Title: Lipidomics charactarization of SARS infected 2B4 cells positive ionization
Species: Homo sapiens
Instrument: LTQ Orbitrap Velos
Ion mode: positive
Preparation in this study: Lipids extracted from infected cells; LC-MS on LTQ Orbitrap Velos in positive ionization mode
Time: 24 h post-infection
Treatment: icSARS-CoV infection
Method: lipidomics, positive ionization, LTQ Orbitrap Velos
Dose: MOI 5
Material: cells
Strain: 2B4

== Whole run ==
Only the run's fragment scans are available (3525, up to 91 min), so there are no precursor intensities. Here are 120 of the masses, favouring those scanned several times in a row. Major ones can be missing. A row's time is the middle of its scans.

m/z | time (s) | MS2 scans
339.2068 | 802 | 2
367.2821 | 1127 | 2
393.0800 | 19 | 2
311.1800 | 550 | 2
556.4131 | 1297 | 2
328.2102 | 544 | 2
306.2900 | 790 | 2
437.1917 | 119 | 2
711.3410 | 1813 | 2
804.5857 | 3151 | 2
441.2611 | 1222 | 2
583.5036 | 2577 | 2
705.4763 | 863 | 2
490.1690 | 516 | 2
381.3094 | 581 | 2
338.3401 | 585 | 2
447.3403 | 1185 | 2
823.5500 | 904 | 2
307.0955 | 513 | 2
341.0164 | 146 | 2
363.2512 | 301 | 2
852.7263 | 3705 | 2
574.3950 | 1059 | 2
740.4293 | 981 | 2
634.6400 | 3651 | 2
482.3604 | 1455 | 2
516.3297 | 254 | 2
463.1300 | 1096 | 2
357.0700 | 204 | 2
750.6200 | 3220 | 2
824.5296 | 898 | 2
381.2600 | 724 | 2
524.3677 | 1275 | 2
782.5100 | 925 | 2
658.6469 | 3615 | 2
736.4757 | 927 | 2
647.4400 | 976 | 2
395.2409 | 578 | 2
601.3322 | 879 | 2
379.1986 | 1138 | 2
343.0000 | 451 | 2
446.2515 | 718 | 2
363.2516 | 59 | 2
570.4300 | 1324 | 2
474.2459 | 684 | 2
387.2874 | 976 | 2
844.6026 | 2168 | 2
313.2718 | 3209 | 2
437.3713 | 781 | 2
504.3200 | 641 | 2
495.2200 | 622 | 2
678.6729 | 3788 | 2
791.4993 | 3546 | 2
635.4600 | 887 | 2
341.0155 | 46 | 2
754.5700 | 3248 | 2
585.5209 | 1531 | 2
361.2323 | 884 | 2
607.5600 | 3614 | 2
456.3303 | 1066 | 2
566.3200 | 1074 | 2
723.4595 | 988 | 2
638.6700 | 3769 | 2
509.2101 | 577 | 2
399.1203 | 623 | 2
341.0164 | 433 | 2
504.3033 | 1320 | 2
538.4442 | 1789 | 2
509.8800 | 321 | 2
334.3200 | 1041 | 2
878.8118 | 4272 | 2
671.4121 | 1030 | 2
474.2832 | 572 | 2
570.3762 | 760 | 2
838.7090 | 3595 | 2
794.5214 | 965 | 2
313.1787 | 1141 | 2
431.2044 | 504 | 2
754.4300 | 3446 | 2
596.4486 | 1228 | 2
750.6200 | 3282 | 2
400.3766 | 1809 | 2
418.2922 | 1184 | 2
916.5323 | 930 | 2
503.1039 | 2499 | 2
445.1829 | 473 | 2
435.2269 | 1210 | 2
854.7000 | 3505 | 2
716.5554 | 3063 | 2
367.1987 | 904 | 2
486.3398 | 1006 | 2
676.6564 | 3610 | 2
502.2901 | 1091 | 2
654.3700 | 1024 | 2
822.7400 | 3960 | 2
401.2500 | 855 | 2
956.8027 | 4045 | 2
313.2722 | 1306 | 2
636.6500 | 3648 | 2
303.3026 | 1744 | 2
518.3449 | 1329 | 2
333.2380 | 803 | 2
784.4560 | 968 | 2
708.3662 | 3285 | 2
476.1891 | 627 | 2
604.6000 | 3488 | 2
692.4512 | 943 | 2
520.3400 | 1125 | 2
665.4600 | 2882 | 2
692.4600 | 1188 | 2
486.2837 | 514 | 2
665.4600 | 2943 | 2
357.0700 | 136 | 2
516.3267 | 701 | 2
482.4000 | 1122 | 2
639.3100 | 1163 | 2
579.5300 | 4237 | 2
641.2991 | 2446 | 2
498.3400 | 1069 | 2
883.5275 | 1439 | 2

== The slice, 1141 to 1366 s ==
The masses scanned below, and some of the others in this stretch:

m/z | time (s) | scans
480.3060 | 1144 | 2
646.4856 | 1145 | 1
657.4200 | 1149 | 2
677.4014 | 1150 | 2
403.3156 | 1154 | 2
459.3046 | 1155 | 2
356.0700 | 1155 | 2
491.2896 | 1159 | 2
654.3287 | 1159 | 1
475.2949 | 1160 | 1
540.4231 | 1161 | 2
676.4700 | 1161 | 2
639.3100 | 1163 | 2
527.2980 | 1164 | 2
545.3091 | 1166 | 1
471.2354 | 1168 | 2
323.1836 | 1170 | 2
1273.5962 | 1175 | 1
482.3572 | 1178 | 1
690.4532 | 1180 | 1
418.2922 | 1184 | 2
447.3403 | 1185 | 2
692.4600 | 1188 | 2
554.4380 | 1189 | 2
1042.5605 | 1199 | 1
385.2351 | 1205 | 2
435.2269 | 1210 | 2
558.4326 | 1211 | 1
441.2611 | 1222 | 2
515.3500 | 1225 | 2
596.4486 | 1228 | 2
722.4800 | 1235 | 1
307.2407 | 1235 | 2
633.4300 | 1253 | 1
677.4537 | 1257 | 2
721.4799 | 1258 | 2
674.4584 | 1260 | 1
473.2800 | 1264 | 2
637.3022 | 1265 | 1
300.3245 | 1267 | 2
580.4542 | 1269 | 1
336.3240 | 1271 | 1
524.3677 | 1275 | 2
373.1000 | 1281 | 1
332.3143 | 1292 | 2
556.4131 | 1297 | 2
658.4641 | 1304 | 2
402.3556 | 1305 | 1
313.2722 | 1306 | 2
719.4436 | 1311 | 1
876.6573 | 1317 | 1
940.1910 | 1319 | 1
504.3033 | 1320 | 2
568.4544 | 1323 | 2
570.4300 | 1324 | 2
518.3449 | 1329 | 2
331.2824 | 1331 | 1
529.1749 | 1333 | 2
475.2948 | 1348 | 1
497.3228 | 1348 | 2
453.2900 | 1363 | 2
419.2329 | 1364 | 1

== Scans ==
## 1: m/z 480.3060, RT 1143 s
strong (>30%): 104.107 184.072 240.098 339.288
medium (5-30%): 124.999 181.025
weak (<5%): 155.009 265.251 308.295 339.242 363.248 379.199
Composition C23H47NO7P+; not identified further. Likely class: Glycerophospholipids.
Annotated peaks:
104.107 C5H14NO+
124.999 C2H6O4P+
181.025 C5H10O5P+
184.072 C5H15NO4P+
240.098 C8H19NO5P+
339.288 C21H39O3+

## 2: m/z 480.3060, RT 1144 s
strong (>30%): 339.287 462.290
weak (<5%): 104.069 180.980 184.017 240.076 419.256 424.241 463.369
Level 3: LPE 18:1 | C23H46NO7P | [M+H]+. Double-bond position and branching are not determined.

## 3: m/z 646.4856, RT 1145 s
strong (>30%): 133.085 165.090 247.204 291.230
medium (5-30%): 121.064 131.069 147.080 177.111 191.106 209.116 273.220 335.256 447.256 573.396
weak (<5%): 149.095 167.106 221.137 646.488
Likely formula C35H64O9 ([M+NH4]+, ion C35H68NO9+). Likely class: Phenol ethers.
Candidates for C35H64O9 [M+NH4]+, with the chance of each:
CCCCCCCCCc1ccc(OCCOCCOCCOCCOCCOCCOCCOCCOCCCC)cc1 8%
CCCCCCCCCc1ccc(OCCOCCOCCOCCOCCOCCOCCOCCOC(C)(C)C)cc1 (in silico) 6%
none of these 86%
Annotated peaks:
121.064 C8H9O+
131.069 C6H11O3+
147.080 C10H11O+
165.090 C10H13O2+
191.106 C12H15O2+
209.116 C12H17O3+
247.204 C17H27O+
273.220 C19H29O+
291.230 C19H31O2+
335.256 C21H35O3+
447.256 C22H39O9+
573.396 C31H57O9+
646.488 C35H68NO9+ precursor

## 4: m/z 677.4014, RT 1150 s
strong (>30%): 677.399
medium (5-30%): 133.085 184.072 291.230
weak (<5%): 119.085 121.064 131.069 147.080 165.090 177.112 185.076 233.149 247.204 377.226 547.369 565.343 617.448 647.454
Fragments with one fitting formula: 133.085 C6H13O3+, 131.069 C6H11O3+, 121.064 C8H9O+, 119.085 C9H11+. Possible markers: 133.085 (polyethylene glycol unit).

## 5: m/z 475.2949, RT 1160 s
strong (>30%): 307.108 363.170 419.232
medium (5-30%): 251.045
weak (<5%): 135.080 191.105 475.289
Likely formula C28H43O4P ([M+H]+, ion C28H44O4P+). Likely class: Organic phosphoric acids and derivatives.
Candidates for C28H43O4P [M+H]+, with the chance of each:
bis(2,4-ditert-butylphenyl) hydrogen phosphate, CC(C)(C)c1ccc(OP(=O)(O)Oc2ccc(C(C)(C)C)cc2C(C)(C)C)c(C(C)(C)C)c1 36%
none of these 64%
Annotated peaks:
251.045 C12H12O4P+
307.108 C16H20O4P+
363.170 C20H28O4P+
419.232 C24H36O4P+

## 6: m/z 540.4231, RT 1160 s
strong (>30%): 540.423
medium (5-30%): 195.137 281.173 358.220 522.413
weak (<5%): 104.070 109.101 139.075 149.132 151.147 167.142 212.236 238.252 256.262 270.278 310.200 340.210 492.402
Tentative composition C31H58NO6+.
Annotated peaks:
104.070 C4H10NO2+
109.101 C8H13+
151.147 C11H19+
195.137 C12H19O2+
212.236 C14H30N+
270.278 C17H36NO+
281.173 C16H25O4+
310.200 C17H28NO4+
340.210 C18H30NO5+
358.220 C18H32NO6+
492.402 C30H54NO4+
522.413 C31H56NO5+
540.423 C31H58NO6+ precursor

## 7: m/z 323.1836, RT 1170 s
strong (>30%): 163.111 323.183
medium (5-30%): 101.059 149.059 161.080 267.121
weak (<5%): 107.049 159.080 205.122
Tentative composition C18H27O5+.
Candidates for C18H26O5 [M+H]+, with the chance of each:
CC(C)(C)c1cc(CCC(=O)OCC2(CO)COC2)ccc1O (in silico) 14%
none of these 86%
Annotated peaks:
101.059 C5H9O2+
107.049 C7H7O+
149.059 C9H9O2+
161.080 C7H13O4+
163.111 C11H15O+
267.121 C14H19O5+
323.183 C18H27O5+ precursor

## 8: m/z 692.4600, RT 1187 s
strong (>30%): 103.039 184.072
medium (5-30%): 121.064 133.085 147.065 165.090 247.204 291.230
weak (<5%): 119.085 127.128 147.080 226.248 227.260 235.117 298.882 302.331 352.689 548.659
The ion is best explained as C39H67NO7P+.
Annotated peaks:
103.039 C4H7O3+
121.064 C8H9O+
147.065 C6H11O4+
147.080 C10H11O+
165.090 C10H13O2+
184.072 C5H15NO4P+
247.204 C17H27O+
291.230 C19H31O2+

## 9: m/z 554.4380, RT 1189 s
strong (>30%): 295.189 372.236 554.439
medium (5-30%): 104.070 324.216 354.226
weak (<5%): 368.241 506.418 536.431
Formula only (level 4): C32H59NO6, [M+H]+.
Annotated peaks:
104.070 C4H10NO2+
295.189 C17H27O4+
324.216 C18H30NO4+
354.226 C19H32NO5+
372.236 C19H34NO6+
554.439 C32H60NO6+ precursor

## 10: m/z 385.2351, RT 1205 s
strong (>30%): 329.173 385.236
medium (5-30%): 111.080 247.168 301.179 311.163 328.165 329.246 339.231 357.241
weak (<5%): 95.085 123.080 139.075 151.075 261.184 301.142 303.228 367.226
Composition C24H33O4+; not identified further.
Annotated peaks:
95.085 C7H11+
111.080 C7H11O+
123.080 C8H11O+
139.075 C8H11O2+
151.075 C9H11O2+
247.168 C16H23O2+
261.184 C17H25O2+
301.142 C18H21O4+
301.179 C19H25O3+
311.163 C20H23O3+
328.165 C20H24O4+•
329.173 C20H25O4+
329.246 C22H33O2+
339.231 C23H31O2+
357.241 C23H33O3+
367.226 C24H31O3+
385.236 C24H33O4+ precursor

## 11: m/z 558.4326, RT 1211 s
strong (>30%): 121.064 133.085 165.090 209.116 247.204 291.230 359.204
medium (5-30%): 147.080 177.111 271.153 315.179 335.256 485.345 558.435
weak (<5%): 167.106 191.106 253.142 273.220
Likely formula C31H56O7 ([M+NH4]+, ion C31H60NO7+).
Annotated peaks:
121.064 C8H9O+
147.080 C10H11O+
165.090 C10H13O2+
191.106 C12H15O2+
209.116 C12H17O3+
247.204 C17H27O+
271.153 C14H23O5+
291.230 C19H31O2+
315.179 C16H27O6+
359.204 C18H31O7+
485.345 C27H49O7+
558.435 C31H60NO7+ precursor

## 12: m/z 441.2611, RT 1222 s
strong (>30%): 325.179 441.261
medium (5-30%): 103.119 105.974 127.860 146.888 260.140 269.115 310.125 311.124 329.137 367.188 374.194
Composition C27H37O5+; not identified further.
Annotated peaks:
325.179 C21H25O3+
329.137 C19H21O5+
367.188 C23H27O4+
441.261 C27H37O5+ precursor

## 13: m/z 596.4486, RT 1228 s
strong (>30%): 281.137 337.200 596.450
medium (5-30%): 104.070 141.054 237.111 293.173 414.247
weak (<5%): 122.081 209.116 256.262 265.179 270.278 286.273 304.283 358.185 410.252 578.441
C34H62NO7+ fits the precursor's mass; [M+H]+ of C34H61NO7. Structure not assigned.
Annotated peaks:
104.070 C4H10NO2+
141.054 C7H9O3+
209.116 C12H17O3+
237.111 C13H17O4+
281.137 C15H21O5+
293.173 C17H25O4+
304.283 C17H38NO3+
337.200 C19H29O5+
358.185 C17H28NO7+
414.247 C21H36NO7+
596.450 C34H62NO7+ precursor

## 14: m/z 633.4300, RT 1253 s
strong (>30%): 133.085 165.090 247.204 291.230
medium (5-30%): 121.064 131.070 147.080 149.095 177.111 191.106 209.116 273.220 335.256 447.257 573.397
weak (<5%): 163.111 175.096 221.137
Tentative composition C32H61N2O10+.
Candidates for C32H57NO10 [M+NH4]+, with the chance of each:
CCCCCCCCCc1ccc(OCCOCCOCCOCCOCCOCCOCCOCCOC(N)=O)cc1 (in silico) 18%
none of these 82%
Annotated peaks:
121.064 C8H9O+
131.070 C6H11O3+
133.085 C6H13O3+
147.080 C10H11O+
149.095 C10H13O+
165.090 C10H13O2+
175.096 C8H15O4+
177.111 C8H17O4+
191.106 C12H15O2+
209.116 C12H17O3+
221.137 C10H21O5+
247.204 C17H27O+
273.220 C19H29O+
291.230 C19H31O2+
335.256 C21H35O3+
447.257 C22H39O9+
573.397 C31H57O9+

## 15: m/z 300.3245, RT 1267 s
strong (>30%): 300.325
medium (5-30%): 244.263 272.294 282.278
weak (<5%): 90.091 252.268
Composition C19H42NO+; not identified further.
Annotated peaks:
90.091 C4H12NO+
244.263 C15H34NO+
272.294 C17H38NO+
300.325 C19H42NO+ precursor

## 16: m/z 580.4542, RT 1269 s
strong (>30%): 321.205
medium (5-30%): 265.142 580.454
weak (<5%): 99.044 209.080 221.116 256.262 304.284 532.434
Best formula C34H58O6 as [M+NH4]+; not identified further.
Annotated peaks:
209.080 C11H13O4+
265.142 C15H21O4+
321.205 C19H29O4+
580.454 C34H62NO6+ precursor

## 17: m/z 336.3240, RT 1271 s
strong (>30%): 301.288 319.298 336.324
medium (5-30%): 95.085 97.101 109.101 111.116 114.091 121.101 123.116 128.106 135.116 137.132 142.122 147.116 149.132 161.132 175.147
Composition C22H42NO+; not identified further.
Annotated peaks:
95.085 C7H11+
97.101 C7H13+
109.101 C8H13+
111.116 C8H15+
114.091 C6H12NO+
121.101 C9H13+
123.116 C9H15+
128.106 C7H14NO+
135.116 C10H15+
137.132 C10H17+
142.122 C8H16NO+
147.116 C11H15+
149.132 C11H17+
161.132 C12H17+
175.147 C13H19+
301.288 C22H37+
319.298 C22H39O+
336.324 C22H42NO+ precursor

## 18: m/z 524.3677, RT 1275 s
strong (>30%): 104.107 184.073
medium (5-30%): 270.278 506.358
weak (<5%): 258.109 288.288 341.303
[M+H]+ of LPC 18:0, C26H54NO7P (rule-based lipid annotation). The spectrum gives chain length, not branching or attachment site.
Annotated peaks:
104.107 C5H14NO+
184.073 C5H15NO4P+
270.278 C17H36NO+
506.358 C26H53NO6P+

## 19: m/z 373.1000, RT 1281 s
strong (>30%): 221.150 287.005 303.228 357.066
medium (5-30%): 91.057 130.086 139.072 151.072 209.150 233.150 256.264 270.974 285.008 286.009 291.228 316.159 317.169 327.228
Fragments with one fitting formula: 130.086 C6H12NO2+.

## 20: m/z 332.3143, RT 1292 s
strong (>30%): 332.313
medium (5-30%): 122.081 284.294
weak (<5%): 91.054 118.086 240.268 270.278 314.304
Tentative composition C19H42NO3+.
Annotated peaks:
91.054 C7H7+
118.086 C5H12NO2+
122.081 C4H12NO3+
240.268 C16H34N+
284.294 C18H38NO+
314.304 C19H40NO2+
332.313 C19H42NO3+ precursor

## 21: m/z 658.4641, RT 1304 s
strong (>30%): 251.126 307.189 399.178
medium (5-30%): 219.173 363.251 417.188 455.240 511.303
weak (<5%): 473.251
Likely formula C39H60O7 ([M+NH4]+, ion C39H64NO7+). Likely class: Benzene and substituted derivatives.
Candidates for C39H60O7 [M+NH4]+, with the chance of each:
CC(CO)(COC(=O)CCc1cc(C(C)(C)C)c(O)c(C(C)(C)C)c1)COC(=O)CCc1cc(C(C)(C)C)c(O)c(C(C)(C)C)c1 (in silico) 16%
none of these 84%
Annotated peaks:
219.173 C15H23O+
251.126 C14H19O4+
307.189 C18H27O4+
363.251 C22H35O4+
417.188 C23H29O7+

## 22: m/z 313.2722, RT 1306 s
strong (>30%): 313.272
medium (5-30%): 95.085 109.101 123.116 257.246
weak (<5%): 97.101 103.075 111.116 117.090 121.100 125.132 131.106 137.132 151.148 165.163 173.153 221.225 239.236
Composition C19H37O3+; not identified further. Likely class: Glycerolipids.
Annotated peaks:
95.085 C7H11+
97.101 C7H13+
103.075 C5H11O2+
109.101 C8H13+
111.116 C8H15+
117.090 C6H13O2+
121.100 C9H13+
123.116 C9H15+
125.132 C9H17+
131.106 C7H15O2+
137.132 C10H17+
151.148 C11H19+
165.163 C12H21+
221.225 C16H29+
239.236 C16H31O+
257.246 C16H33O2+
313.272 C19H37O3+ precursor

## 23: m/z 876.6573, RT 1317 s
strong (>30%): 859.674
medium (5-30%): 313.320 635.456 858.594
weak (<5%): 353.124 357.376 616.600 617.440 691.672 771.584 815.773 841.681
Tentative composition C44H94NO15+. This scan alone may not settle the call. Much of the strong signal is not assigned to this ion.

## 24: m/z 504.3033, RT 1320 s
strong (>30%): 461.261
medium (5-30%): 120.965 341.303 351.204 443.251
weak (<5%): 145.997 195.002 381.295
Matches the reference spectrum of LPE 18:0: C23H48NO7P, ion [M+Na]+. The spectrum gives chain length, not branching or attachment site. Compound class: lysophosphatidylethanolamine.
Annotated peaks:
145.997 C2H6NNaO3P+
195.002 C3H9NaO6P+
341.303 C21H41O3+
381.295 C21H42NaO4+
443.251 C21H41NaO6P+
461.261 C21H43NaO7P+

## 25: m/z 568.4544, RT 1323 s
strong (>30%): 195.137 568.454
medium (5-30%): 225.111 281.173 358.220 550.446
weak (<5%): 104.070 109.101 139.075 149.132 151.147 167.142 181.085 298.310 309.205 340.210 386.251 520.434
Tentative composition C33H62NO6+.
Annotated peaks:
104.070 C4H10NO2+
109.101 C8H13+
139.075 C8H11O2+
149.132 C11H17+
151.147 C11H19+
181.085 C10H13O3+
195.137 C12H19O2+
225.111 C12H17O4+
281.173 C16H25O4+
309.205 C18H29O4+
358.220 C18H32NO6+
520.434 C32H58NO4+
550.446 C33H60NO5+
568.454 C33H62NO6+ precursor

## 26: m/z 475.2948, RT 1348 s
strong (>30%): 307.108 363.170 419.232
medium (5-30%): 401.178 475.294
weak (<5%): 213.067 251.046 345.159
Likely formula C28H43O4P ([M+H]+, ion C28H44O4P+). Likely class: Organic phosphoric acids and derivatives.
Candidates for C28H43O4P [M+H]+, with the chance of each:
bis(2,4-ditert-butylphenyl) hydrogen phosphate, CC(C)(C)c1ccc(OP(=O)(O)Oc2ccc(C(C)(C)C)cc2C(C)(C)C)c(C(C)(C)C)c1 35%
none of these 65%
Annotated peaks:
251.046 C12H12O4P+
307.108 C16H20O4P+
363.170 C20H28O4P+
419.232 C24H36O4P+
475.294 C28H44O4P+ precursor

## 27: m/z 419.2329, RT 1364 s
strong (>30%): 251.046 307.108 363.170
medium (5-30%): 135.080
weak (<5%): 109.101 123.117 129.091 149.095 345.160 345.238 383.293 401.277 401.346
Likely formula C24H35O4P ([M+H]+, ion C24H36O4P+). Likely class: Organic phosphoric acids and derivatives.
Annotated peaks:
135.080 C9H11O+
251.046 C12H12O4P+
307.108 C16H20O4P+
363.170 C20H28O4P+

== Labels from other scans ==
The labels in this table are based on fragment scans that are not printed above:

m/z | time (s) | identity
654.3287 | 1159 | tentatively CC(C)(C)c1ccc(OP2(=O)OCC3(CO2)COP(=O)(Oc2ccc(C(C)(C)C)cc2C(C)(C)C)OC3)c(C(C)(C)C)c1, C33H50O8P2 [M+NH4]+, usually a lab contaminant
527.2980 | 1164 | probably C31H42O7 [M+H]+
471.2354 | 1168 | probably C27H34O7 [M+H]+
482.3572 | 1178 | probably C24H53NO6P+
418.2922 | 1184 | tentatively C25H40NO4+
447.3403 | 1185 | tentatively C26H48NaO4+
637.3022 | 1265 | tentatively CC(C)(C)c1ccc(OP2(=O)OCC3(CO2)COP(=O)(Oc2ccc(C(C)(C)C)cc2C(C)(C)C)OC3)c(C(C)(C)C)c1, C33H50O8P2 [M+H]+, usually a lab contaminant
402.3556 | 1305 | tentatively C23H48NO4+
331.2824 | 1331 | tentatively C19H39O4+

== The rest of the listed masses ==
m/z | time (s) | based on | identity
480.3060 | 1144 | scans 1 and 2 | LPE 18:1, C23H46NO7P [M+H]+
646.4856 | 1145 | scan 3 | probably C35H64O9 [M+NH4]+
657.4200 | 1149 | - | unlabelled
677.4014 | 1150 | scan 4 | unlabelled
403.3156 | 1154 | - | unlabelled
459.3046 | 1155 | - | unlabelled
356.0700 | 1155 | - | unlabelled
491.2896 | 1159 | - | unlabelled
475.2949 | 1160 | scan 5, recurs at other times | probably C28H43O4P [M+H]+ (perhaps background, or a peak's tail)
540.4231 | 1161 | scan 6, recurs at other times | tentatively C31H58NO6+ (perhaps background, or a peak's tail)
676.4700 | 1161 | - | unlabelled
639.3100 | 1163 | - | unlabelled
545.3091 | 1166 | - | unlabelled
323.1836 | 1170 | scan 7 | tentatively C18H27O5+
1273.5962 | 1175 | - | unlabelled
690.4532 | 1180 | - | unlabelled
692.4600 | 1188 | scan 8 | C39H67NO7P+
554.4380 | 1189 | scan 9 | probably C32H59NO6 [M+H]+
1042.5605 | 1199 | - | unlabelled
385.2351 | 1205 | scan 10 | C24H33O4+
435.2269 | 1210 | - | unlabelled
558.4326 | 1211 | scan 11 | probably C31H56O7 [M+NH4]+
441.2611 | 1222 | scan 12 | C27H37O5+
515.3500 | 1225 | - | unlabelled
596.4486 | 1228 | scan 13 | probably C34H61NO7 [M+H]+
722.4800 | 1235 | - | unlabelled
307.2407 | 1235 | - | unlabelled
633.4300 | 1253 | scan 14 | tentatively C32H61N2O10+
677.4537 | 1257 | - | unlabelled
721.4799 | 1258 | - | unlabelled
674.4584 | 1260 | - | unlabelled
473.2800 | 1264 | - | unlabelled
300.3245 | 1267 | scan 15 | C19H42NO+
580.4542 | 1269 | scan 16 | probably C34H58O6 [M+NH4]+
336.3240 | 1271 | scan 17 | C22H42NO+
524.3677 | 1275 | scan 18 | LPC 18:0, C26H54NO7P [M+H]+
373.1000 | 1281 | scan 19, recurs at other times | unlabelled (perhaps background, or a peak's tail)
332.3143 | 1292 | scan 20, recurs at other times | tentatively C19H42NO3+ (perhaps background, or a peak's tail)
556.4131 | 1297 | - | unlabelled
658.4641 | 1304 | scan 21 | probably C39H60O7 [M+NH4]+
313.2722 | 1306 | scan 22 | C19H37O3+
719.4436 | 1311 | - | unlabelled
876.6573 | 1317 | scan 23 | tentatively C44H94NO15+ (the spectrum may be mixed)
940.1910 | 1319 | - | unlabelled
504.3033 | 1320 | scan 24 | putatively LPE 18:0, C23H48NO7P [M+Na]+
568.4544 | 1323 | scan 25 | tentatively C33H62NO6+
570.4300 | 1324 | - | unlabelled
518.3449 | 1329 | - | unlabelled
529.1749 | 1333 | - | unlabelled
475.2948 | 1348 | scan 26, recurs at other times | probably C28H43O4P [M+H]+ (perhaps background, or a peak's tail)
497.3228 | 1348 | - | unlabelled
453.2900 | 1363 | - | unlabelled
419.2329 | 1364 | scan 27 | probably C24H35O4P [M+H]+